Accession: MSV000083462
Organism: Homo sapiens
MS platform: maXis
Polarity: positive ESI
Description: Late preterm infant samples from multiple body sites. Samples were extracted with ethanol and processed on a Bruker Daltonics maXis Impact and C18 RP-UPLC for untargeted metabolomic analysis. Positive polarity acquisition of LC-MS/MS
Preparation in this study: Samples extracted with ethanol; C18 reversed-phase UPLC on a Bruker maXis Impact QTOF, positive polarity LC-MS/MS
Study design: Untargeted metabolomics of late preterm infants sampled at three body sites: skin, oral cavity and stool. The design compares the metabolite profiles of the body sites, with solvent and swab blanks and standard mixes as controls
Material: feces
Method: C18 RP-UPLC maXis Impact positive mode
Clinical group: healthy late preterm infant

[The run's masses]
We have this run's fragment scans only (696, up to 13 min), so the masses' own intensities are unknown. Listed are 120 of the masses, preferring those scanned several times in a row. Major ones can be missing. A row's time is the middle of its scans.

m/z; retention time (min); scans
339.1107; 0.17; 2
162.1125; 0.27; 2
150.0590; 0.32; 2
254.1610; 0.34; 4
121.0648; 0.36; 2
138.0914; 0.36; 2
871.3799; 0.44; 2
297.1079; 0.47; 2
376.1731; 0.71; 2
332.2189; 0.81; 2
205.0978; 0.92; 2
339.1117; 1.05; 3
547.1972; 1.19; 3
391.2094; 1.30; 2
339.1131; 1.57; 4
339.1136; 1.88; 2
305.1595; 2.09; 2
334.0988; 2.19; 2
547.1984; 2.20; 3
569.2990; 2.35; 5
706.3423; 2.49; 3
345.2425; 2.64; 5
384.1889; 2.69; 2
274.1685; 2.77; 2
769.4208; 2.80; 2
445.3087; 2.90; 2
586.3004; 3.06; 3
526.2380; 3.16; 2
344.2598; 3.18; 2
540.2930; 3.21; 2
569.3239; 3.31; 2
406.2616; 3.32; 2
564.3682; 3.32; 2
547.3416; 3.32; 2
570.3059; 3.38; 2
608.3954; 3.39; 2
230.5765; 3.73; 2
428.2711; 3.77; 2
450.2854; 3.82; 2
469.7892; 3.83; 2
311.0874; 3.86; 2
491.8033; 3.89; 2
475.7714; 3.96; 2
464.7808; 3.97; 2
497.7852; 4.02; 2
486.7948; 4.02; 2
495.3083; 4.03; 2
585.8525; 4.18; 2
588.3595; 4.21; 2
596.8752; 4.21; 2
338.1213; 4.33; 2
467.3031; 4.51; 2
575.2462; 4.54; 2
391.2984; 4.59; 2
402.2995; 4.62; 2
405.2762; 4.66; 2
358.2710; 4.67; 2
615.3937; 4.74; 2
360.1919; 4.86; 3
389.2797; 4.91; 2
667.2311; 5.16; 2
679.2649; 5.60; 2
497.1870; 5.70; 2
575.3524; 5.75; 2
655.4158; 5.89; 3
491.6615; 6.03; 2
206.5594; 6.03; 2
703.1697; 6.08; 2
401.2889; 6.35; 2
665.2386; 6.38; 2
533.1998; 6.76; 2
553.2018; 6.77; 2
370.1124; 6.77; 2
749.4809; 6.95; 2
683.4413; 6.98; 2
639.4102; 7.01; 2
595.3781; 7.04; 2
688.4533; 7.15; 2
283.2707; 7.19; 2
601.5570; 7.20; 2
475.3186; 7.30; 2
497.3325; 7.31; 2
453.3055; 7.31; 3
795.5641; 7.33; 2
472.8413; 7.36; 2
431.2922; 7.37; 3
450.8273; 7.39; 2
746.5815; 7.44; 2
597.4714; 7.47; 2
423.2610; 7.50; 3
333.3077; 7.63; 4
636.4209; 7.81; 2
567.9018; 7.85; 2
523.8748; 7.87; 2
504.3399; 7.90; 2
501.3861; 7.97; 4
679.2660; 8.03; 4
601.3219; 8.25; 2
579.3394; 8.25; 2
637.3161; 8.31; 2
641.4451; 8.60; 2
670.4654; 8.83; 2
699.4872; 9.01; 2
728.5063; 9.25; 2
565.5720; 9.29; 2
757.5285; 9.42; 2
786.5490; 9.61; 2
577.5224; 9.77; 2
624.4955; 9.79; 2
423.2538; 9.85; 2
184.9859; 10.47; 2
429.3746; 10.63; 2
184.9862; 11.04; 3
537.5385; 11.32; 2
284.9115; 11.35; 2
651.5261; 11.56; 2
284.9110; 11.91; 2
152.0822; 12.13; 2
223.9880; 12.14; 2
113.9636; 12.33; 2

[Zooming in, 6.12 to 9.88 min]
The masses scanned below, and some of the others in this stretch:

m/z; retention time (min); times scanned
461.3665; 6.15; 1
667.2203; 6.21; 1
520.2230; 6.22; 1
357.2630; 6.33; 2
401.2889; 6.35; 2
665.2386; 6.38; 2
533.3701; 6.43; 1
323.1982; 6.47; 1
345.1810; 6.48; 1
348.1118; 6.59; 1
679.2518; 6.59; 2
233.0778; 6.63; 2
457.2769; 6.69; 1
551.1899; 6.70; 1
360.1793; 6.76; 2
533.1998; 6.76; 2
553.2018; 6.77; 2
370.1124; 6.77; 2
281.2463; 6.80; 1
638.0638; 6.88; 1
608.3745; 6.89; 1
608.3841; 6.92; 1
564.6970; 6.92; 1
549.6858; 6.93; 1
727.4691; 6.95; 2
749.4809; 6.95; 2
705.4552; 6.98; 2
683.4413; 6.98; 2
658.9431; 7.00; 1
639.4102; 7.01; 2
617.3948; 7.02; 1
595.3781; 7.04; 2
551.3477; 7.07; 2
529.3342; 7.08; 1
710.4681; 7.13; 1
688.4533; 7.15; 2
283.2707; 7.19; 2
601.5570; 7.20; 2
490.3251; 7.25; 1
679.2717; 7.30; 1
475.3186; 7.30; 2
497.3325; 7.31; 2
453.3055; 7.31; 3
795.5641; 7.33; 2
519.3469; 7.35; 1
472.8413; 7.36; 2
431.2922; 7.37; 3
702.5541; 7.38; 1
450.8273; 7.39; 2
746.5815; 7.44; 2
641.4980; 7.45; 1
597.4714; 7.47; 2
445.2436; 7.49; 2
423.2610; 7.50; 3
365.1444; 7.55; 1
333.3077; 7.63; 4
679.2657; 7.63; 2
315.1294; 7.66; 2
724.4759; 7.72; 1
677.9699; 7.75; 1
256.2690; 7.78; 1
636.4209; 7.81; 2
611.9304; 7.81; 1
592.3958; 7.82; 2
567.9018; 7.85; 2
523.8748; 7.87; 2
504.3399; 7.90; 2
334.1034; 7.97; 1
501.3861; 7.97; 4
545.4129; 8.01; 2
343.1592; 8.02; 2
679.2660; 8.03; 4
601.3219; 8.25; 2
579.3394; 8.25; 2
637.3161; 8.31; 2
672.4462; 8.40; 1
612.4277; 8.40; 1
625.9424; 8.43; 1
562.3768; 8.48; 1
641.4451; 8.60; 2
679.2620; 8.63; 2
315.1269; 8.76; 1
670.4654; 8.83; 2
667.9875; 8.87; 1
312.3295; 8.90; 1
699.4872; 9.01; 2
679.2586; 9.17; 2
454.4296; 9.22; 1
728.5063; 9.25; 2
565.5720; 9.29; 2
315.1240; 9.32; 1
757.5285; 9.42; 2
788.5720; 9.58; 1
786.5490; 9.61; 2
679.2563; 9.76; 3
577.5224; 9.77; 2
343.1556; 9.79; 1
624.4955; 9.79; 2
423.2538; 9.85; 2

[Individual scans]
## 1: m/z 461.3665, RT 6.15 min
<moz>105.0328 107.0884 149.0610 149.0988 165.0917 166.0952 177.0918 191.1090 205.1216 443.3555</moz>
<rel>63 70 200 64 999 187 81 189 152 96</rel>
Ion C29H49O4+, likely [M+H]+ of C29H48O4; structure open. Confidence 0.82. Likely class: Prenol lipids.
Annotated peaks:
  m/z 105.0328 C7H5O+
  m/z 149.0610 C9H9O2+
  m/z 165.0917 C10H13O2+
  m/z 177.0918 C11H13O2+
  m/z 191.1090 C12H15O2+
  m/z 205.1216 C13H17O2+
  m/z 443.3555 C29H47O3+ (loss of H2O)
Structure candidates for C29H48O4 [M+H]+, most likely first:
  13'-carboxy-alpha-tocopherol, Cc1c(C)c2c(c(C)c1O)CCC(C)(CCCC(C)CCCC(C)CCCC(C)C(=O)O)O2, p=0.47
  Cc1c(O)cc2c(c1C)OC(C)(CCCC(C)C(CCC(C)CCCC(C)C)C(=O)O)CC2, p=0.05
  none of these, p=0.48

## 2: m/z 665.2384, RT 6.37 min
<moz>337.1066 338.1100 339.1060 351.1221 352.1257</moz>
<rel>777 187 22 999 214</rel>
Candidate ion formulas, none certain: C39H37O10+ 0.16. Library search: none.

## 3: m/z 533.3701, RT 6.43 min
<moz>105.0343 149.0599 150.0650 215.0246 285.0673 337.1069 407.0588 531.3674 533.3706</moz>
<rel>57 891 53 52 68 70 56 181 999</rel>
Tentative composition C26H54NaO9+. This ion alone may not settle the call. Confidence 0.59.
Annotated peaks:
  m/z 105.0343 C7H5O+
  m/z 149.0599 C9H9O2+

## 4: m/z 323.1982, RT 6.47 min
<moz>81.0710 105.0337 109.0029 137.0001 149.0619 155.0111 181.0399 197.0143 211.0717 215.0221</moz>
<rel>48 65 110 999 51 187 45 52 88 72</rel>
Likely butyl 3-dibutoxyphosphorylpropanoate, CCCCOC(=O)CCP(=O)(OCCCC)OCCCC (C15H31O5P, [M+H]+). Confidence 0.71. Likely class: Organic phosphonic acids and derivatives.
Annotated peaks:
  m/z 81.0710 C6H9+
  m/z 105.0337 C7H5O+
  m/z 137.0001 C3H6O4P+
  m/z 149.0619 C9H9O2+
  m/z 211.0717 C7H16O5P+
Structure candidates for C15H31O5P [M+H]+, most likely first:
  butyl 3-dibutoxyphosphorylpropanoate, CCCCOC(=O)CCP(=O)(OCCCC)OCCCC, p=0.71
  none of these, p=0.29

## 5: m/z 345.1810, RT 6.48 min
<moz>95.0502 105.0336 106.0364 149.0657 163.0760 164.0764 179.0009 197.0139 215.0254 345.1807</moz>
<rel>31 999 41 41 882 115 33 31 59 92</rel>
Appears at about the same time as scan 4, and together they fit one molecule, C15H31O5P, as [M+H]+ there and [M+Na]+ here. [M+Na]+ of C15H31O5P; best candidate, uncertain: butyl 3-dibutoxyphosphorylpropanoate, CCCCOC(=O)CCP(=O)(OCCCC)OCCCC. Confidence 0.68. Likely class: Organic phosphonic acids and derivatives. This ion alone may not settle the call.
Annotated peaks:
  m/z 105.0336 C7H5O+
  m/z 163.0760 C10H11O2+
  m/z 345.1807 C15H31NaO5P+ precursor

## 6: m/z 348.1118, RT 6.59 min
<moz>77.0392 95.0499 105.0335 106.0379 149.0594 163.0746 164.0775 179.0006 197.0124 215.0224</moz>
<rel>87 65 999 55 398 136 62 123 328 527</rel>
Fragments with one fitting formula: 77.0392 C6H5+. Candidate ion formulas, none certain: C16H19N3O4P+ 0.10. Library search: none.

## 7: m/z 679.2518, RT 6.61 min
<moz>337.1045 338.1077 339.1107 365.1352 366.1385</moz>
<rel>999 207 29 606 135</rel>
Candidate ion formulas, none certain: C40H39O10+ 0.13. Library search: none.

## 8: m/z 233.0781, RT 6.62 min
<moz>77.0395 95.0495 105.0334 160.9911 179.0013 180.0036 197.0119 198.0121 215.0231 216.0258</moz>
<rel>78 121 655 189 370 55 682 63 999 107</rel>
Composition C11H14NaO4+; not identified further. This ion alone may not settle the call. Some main peaks are unassigned, so the spectrum may be mixed.

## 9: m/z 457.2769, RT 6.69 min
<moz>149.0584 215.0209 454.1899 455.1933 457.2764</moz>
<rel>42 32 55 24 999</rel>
Composition C22H42NaO8+; not identified further. This scan alone may not settle the call.

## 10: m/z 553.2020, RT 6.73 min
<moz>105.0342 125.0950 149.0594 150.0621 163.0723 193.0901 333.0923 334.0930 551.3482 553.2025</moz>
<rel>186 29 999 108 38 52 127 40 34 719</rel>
Ion C28H34NaO10+, likely [M+Na]+ of C28H34O10; structure open. Confidence 0.74.
Annotated peaks:
  m/z 105.0342 C7H5O+
  m/z 333.0923 C15H18NaO7+
  m/z 553.2025 C28H34NaO10+ precursor

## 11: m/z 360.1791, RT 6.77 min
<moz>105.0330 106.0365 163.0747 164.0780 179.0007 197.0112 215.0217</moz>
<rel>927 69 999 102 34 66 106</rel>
[M+NH4]+ of C20H22O5; best candidate, uncertain: Di(propylene glycol) dibenzoate, CC(COCC(C)OC(=O)c1ccccc1)OC(=O)c1ccccc1. Confidence 0.62. Likely class: Benzene and substituted derivatives.
Annotated peaks:
  m/z 105.0330 C7H5O+
  m/z 163.0747 C10H11O2+
Structure candidates for C20H22O5 [M+NH4]+, most likely first:
  Di(propylene glycol) dibenzoate, CC(COCC(C)OC(=O)c1ccccc1)OC(=O)c1ccccc1, p=0.62
  2-(2-benzoyloxypropoxy)propyl benzoate, CC(COC(=O)c1ccccc1)OCC(C)OC(=O)c1ccccc1, p=0.14
  2-(1-benzoyloxypropan-2-yloxy)propyl benzoate, CC(COC(=O)c1ccccc1)OC(C)COC(=O)c1ccccc1, p=0.06
  3-(3-benzoyloxypropoxy)propyl benzoate, O=C(OCCCOCCCOC(=O)c1ccccc1)c1ccccc1, p=0.04
  none of these, p=0.14

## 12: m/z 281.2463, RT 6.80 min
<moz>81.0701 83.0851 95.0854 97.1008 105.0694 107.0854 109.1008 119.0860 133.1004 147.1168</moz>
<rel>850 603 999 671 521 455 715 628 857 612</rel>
Tentative composition C18H33O2+. This scan alone may not settle the call. Confidence 0.80.
Annotated peaks:
  m/z 81.0701 C6H9+
  m/z 83.0851 C6H11+
  m/z 95.0854 C7H11+
  m/z 97.1008 C7H13+
  m/z 105.0694 C8H9+
  m/z 107.0854 C8H11+
  m/z 109.1008 C8H13+
  m/z 119.0860 C9H11+
  m/z 133.1004 C10H13+
  m/z 147.1168 C11H15+

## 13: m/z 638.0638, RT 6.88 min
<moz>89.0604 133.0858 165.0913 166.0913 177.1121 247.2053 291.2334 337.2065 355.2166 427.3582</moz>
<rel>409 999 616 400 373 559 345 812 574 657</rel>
Fragments with one fitting formula: 89.0604 C4H9O2+. Often a marker: 89.0604 (polyethylene glycol unit); isomers are possible. No formula scored well. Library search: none.

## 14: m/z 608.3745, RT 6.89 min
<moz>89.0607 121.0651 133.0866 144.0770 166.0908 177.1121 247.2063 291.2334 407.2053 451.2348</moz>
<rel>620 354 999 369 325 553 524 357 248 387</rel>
Fragments with one fitting formula: 89.0607 C4H9O2+. Often a marker: 89.0607 (polyethylene glycol unit); isomers are possible. No formula scored well. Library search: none.

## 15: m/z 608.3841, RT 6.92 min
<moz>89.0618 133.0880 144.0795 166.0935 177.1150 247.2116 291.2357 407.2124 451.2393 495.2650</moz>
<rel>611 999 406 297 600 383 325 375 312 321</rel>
Tentative composition C26H58NO14+. This scan alone may not settle the call.

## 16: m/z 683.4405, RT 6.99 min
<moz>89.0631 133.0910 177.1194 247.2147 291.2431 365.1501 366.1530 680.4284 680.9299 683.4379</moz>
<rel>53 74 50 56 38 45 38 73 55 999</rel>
Tentative composition C35H64NaO11+. This scan alone may not settle the call.

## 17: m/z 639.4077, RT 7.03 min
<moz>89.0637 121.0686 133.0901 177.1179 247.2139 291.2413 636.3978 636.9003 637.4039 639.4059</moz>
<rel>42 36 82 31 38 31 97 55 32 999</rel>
Tentative composition C33H60NaO10+. This scan alone may not settle the call.

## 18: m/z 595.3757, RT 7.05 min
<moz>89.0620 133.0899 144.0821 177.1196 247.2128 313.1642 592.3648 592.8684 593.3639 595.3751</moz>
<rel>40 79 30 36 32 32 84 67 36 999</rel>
Tentative composition C31H56NaO9+. This scan alone may not settle the call.

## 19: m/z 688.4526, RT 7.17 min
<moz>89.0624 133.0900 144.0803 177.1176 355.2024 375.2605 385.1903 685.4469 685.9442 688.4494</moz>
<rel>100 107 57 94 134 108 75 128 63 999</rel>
No formula scored well. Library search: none.

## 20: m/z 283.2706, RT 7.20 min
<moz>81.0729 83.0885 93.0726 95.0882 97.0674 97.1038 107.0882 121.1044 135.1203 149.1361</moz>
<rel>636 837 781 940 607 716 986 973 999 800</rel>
No formula scored well. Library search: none.

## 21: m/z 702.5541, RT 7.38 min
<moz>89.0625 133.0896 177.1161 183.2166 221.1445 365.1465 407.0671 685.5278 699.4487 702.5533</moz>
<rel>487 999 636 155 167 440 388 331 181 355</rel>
Mass differences fit NH3 to 685.5278. No formula scored well. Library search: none.

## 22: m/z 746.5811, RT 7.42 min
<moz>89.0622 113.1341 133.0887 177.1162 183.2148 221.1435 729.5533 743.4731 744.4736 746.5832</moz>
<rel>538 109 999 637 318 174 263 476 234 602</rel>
Mass differences fit NH3 to 729.5533. Fragments with one fitting formula: 113.1341 C8H17+. No formula scored well. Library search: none.

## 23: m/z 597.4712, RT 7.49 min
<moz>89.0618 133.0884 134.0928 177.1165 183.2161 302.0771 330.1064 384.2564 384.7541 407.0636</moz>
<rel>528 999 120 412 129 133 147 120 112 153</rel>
Fragments with one fitting formula: 89.0618 C4H9O2+. Often a marker: 89.0618 (polyethylene glycol unit); isomers are possible. No formula scored well. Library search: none.

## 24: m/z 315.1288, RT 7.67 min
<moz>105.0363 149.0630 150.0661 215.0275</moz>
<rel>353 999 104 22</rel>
Candidate ion formulas, none certain: C16H19N4OS+ 0.16. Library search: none.

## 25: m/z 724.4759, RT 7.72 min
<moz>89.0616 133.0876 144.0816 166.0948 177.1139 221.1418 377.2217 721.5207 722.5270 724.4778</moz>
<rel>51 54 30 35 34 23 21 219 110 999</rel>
Fragments with one fitting formula: 89.0616 C4H9O2+. Often a marker: 89.0616 (polyethylene glycol unit); isomers are possible. No formula scored well. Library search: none.

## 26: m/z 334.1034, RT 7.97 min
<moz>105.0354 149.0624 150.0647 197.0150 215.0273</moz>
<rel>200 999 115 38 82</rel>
Candidate ion formulas, none certain: C16H20N3OS2+ 0.30. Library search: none.

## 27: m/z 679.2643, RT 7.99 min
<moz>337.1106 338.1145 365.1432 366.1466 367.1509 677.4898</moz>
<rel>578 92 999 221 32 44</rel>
Candidate ion formulas, none certain: C33H43O15+ 0.21. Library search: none.

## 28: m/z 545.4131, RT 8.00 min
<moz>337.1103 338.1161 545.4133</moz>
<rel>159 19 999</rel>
Tentative composition C32H58NaO5+. This ion alone may not settle the call.

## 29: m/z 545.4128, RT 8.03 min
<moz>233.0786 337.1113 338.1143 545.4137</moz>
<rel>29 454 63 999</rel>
Tentative composition C32H58NaO5+. This ion alone may not settle the call.

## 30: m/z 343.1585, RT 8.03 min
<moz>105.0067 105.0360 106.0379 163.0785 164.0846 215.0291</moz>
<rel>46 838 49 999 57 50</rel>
Tentative composition C20H23O5+. This scan alone may not settle the call. Some main peaks are unassigned, so the spectrum may be mixed.

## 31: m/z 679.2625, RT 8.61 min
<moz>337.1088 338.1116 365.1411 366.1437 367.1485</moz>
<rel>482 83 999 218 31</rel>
Candidate ion formulas, none certain: C33H43O15+ 0.34. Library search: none.

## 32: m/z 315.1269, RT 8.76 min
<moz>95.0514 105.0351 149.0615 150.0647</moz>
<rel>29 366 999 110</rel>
[M+H]+ of C18H18O5; probably Diethylene glycol dibenzoate, O=C(OCCOCCOC(=O)c1ccccc1)c1ccccc1 or a near isomer. Confidence 0.89.
Annotated peaks:
  m/z 105.0351 C7H5O+
  m/z 149.0615 C9H9O2+
Structure candidates for C18H18O5 [M+H]+, most likely first:
  Diethylene glycol dibenzoate, O=C(OCCOCCOC(=O)c1ccccc1)c1ccccc1, p=0.45
  none of these, p=0.55

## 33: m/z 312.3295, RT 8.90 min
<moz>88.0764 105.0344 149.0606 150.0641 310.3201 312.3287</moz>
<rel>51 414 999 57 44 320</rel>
Composition C20H42NO+; not identified further. This scan alone may not settle the call. Some main peaks are unassigned, so the spectrum may be mixed.

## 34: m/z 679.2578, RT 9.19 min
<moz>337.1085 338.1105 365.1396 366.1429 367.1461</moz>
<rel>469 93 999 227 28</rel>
Candidate ion formulas, none certain: C33H43O15+ 0.29. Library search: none.

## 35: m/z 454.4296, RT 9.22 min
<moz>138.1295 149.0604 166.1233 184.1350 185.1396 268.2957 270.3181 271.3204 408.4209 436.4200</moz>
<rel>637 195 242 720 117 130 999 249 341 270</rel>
[M+H]+ of C28H55NO3; a weak lead is 10-(octadecylamino)-10-oxodecanoic acid, CCCCCCCCCCCCCCCCCCNC(=O)CCCCCCCCC(=O)O or something close to it. Confidence 0.61. Likely class: Fatty Acyls. This scan alone may not settle the call.
Annotated peaks:
  m/z 138.1295 C9H16N+
  m/z 166.1233 C10H16NO+
  m/z 184.1350 C10H18NO2+
  m/z 270.3181 C18H40N+
  m/z 408.4209 C27H54NO+ (loss of CH2O2)
  m/z 436.4200 C28H54NO2+ (loss of H2O)

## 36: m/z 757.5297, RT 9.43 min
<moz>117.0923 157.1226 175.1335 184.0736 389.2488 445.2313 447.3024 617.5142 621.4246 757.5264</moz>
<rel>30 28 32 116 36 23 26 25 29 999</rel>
Tentative composition C42H75N2NaO6P+. This ion alone may not settle the call. Confidence 0.82.
Annotated peaks:
  m/z 117.0923 C6H13O2+
  m/z 157.1226 C9H17O2+
  m/z 175.1335 C9H19O3+
  m/z 757.5264 C42H75N2NaO6P+ precursor

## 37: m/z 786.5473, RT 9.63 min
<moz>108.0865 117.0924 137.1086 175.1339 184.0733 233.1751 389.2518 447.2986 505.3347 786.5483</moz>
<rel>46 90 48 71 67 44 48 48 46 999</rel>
Likely the lipid PC O-36:6 (C44H78NO7P, [M+Na]+). This ion alone may not settle the call. Confidence 0.71.
Annotated peaks:
  m/z 117.0924 C6H13O2+
  m/z 175.1339 C9H19O3+
  m/z 233.1751 C12H25O4+
  m/z 786.5483 C44H78NNaO7P+ precursor

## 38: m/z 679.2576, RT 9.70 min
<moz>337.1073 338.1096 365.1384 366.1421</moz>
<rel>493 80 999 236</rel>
Candidate ion formulas, none certain: C31H44NaO15+ 0.10. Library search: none.

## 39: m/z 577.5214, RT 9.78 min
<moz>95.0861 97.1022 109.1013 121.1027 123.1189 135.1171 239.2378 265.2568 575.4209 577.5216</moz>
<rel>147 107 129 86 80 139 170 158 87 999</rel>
Tentative composition C37H69O4+.
Annotated peaks:
  m/z 95.0861 C7H11+
  m/z 97.1022 C7H13+
  m/z 109.1013 C8H13+
  m/z 121.1027 C9H13+
  m/z 123.1189 C9H15+
  m/z 135.1171 C10H15+
  m/z 239.2378 C16H31O+
  m/z 577.5216 C37H69O4+ precursor

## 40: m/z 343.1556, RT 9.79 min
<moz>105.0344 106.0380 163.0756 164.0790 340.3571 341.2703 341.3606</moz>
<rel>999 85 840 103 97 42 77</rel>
[M+H]+ of C20H22O5; best candidate, uncertain: Di(propylene glycol) dibenzoate, CC(COCC(C)OC(=O)c1ccccc1)OC(=O)c1ccccc1. Confidence 0.60. Likely class: Benzene and substituted derivatives.
Annotated peaks:
  m/z 105.0344 C7H5O+
  m/z 163.0756 C10H11O2+
Structure candidates for C20H22O5 [M+H]+, most likely first:
  Di(propylene glycol) dibenzoate, CC(COCC(C)OC(=O)c1ccccc1)OC(=O)c1ccccc1, p=0.60
  2-(2-benzoyloxypropoxy)propyl benzoate, CC(COC(=O)c1ccccc1)OCC(C)OC(=O)c1ccccc1, p=0.11
  3-(3-benzoyloxypropoxy)propyl benzoate, O=C(OCCCOCCCOC(=O)c1ccccc1)c1ccccc1, p=0.10
  2-(1-benzoyloxypropan-2-yloxy)propyl benzoate, CC(COC(=O)c1ccccc1)OC(C)COC(=O)c1ccccc1, p=0.09
  none of these, p=0.10

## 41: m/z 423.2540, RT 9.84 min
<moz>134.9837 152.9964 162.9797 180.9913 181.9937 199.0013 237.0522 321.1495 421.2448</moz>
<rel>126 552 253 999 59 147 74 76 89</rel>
Ion C20H40O7P+, likely [M+H]+ of C20H39O7P; structure open. This scan alone may not settle the call. Confidence 0.80.
Annotated peaks:
  m/z 134.9837 C3H4O4P+
  m/z 152.9964 C3H6O5P+
  m/z 162.9797 C4H4O5P+
  m/z 180.9913 C4H6O6P+
  m/z 237.0522 C8H14O6P+
  m/z 321.1495 C14H26O6P+
Structure candidates for C20H39O7P [M+H]+, most likely first:
  dibutyl 2-dibutoxyphosphorylbutanedioate, CCCCOC(=O)CC(C(=O)OCCCC)P(=O)(OCCCC)OCCCC, p=0.26
  (1,4-dioctoxy-1,4-dioxobutan-2-yl)phosphonic acid, CCCCCCCCOC(=O)CC(C(=O)OCCCCCCCC)P(=O)(O)O, p=0.10
  none of these, p=0.64

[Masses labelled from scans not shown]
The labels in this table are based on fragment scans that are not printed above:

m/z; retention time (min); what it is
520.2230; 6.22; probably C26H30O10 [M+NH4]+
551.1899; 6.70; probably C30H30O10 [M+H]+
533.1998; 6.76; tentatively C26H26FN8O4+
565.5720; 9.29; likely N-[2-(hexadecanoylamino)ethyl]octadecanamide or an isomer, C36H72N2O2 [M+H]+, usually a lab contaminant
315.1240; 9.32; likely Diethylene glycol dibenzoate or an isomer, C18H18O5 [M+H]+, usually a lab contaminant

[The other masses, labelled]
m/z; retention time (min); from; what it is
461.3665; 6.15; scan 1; probably C29H48O4 [M+H]+
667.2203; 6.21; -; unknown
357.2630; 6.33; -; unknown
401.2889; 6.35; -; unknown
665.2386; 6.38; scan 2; unknown
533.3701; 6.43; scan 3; tentatively C26H54NaO9+
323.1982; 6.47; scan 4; likely butyl 3-dibutoxyphosphorylpropanoate, C15H31O5P [M+H]+, usually a lab contaminant
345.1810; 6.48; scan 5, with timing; probably [M+Na]+ of the molecule that gives 323.1982 (likely butyl 3-dibutoxyphosphorylpropanoate), usually a lab contaminant
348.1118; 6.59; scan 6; unknown
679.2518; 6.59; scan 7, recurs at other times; unknown (perhaps background, or a peak's tail)
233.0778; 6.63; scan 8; probably C11H14NaO4+ (the spectrum may be mixed)
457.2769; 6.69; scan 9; probably C22H42NaO8+
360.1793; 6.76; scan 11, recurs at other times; tentatively Di(propylene glycol) dibenzoate, C20H22O5 [M+NH4]+, usually a lab contaminant (perhaps background, or a peak's tail)
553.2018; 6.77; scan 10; probably C28H34O10 [M+Na]+
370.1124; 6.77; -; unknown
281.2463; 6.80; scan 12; tentatively C18H33O2+
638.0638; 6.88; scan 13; unknown
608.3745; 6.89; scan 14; unknown
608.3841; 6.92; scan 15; tentatively C26H58NO14+
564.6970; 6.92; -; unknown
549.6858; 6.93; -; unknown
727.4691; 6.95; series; likely a PEG-type polymer or detergent, in a series with steps of C2H4O
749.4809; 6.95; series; likely a PEG-type polymer or detergent, in a series with steps of C2H4O
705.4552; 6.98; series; likely a PEG-type polymer or detergent, in a series with steps of C2H4O
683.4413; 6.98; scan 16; tentatively C35H64NaO11+, in a PEG-type series, so probably a contaminant
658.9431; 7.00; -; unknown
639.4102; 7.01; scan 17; tentatively C33H60NaO10+
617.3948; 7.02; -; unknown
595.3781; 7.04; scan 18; tentatively C31H56NaO9+
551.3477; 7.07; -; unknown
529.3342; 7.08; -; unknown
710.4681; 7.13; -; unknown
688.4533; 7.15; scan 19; unknown
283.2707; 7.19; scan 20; unknown
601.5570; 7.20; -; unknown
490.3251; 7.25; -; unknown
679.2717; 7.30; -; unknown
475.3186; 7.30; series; likely a PEG-type polymer or detergent, in a series with steps of C2H4O
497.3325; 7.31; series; likely a PEG-type polymer or detergent, in a series with steps of C2H4O
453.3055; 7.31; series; likely a PEG-type polymer or detergent, in a series with steps of C2H4O
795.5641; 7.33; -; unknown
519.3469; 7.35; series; likely a PEG-type polymer or detergent, in a series with steps of C2H4O
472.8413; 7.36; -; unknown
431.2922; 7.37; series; likely a PEG-type polymer or detergent, in a series with steps of C2H4O
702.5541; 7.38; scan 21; unknown
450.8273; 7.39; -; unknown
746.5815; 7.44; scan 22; unknown
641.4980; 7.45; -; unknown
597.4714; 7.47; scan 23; unknown
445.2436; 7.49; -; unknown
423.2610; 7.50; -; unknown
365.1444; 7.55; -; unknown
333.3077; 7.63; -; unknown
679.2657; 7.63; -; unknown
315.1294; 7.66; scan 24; unknown
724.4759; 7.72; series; likely a PEG-type polymer or detergent, in a series with steps of C2H4O
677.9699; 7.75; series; likely a PEG-type polymer or detergent, in a series with steps of C2H4O
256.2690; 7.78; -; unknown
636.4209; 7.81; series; likely a PEG-type polymer or detergent, in a series with steps of C2H4O
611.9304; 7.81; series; likely a PEG-type polymer or detergent, in a series with steps of C2H4O
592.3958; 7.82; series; likely a PEG-type polymer or detergent, in a series with steps of C2H4O
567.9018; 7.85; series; likely a PEG-type polymer or detergent, in a series with steps of C2H4O
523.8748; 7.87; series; likely a PEG-type polymer or detergent, in a series with steps of C2H4O
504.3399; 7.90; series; likely a PEG-type polymer or detergent, in a series with steps of C2H4O
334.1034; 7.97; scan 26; unknown
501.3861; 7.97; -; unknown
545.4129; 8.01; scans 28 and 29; tentatively C32H58NaO5+
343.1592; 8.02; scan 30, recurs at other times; tentatively C20H23O5+ (the spectrum may be mixed) (perhaps background, or a peak's tail)
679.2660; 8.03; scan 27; unknown
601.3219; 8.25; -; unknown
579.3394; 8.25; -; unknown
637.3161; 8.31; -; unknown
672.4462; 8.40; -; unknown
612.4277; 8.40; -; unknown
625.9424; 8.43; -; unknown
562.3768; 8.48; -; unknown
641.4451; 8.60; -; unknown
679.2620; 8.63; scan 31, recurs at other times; unknown (perhaps background, or a peak's tail)
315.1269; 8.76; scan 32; likely Diethylene glycol dibenzoate or an isomer, C18H18O5 [M+H]+, usually a lab contaminant
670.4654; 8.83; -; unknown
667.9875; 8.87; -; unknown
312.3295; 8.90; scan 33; probably C20H42NO+ (the spectrum may be mixed)
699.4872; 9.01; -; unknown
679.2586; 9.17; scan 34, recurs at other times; unknown (perhaps background, or a peak's tail)
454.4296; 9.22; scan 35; tentatively 10-(octadecylamino)-10-oxodecanoic acid or an isomer, C28H55NO3 [M+H]+, usually a lab contaminant
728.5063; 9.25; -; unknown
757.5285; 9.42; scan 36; tentatively C42H75N2NaO6P+
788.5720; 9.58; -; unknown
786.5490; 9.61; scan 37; likely PC O-36:6, C44H78NO7P [M+Na]+
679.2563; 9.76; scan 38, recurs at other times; unknown (perhaps background, or a peak's tail)
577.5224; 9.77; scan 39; tentatively C37H69O4+
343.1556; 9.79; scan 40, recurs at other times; tentatively Di(propylene glycol) dibenzoate, C20H22O5 [M+H]+, usually a lab contaminant (perhaps background, or a peak's tail)
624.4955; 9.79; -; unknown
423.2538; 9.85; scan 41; probably C20H39O7P [M+H]+

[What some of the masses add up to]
- At 6.47 min, 2 masses probably come from one molecule, likely butyl 3-dibutoxyphosphorylpropanoate (C15H31O5P), usually a lab contaminant: 323.1982 [M+H]+ and 345.1810 [M+Na]+.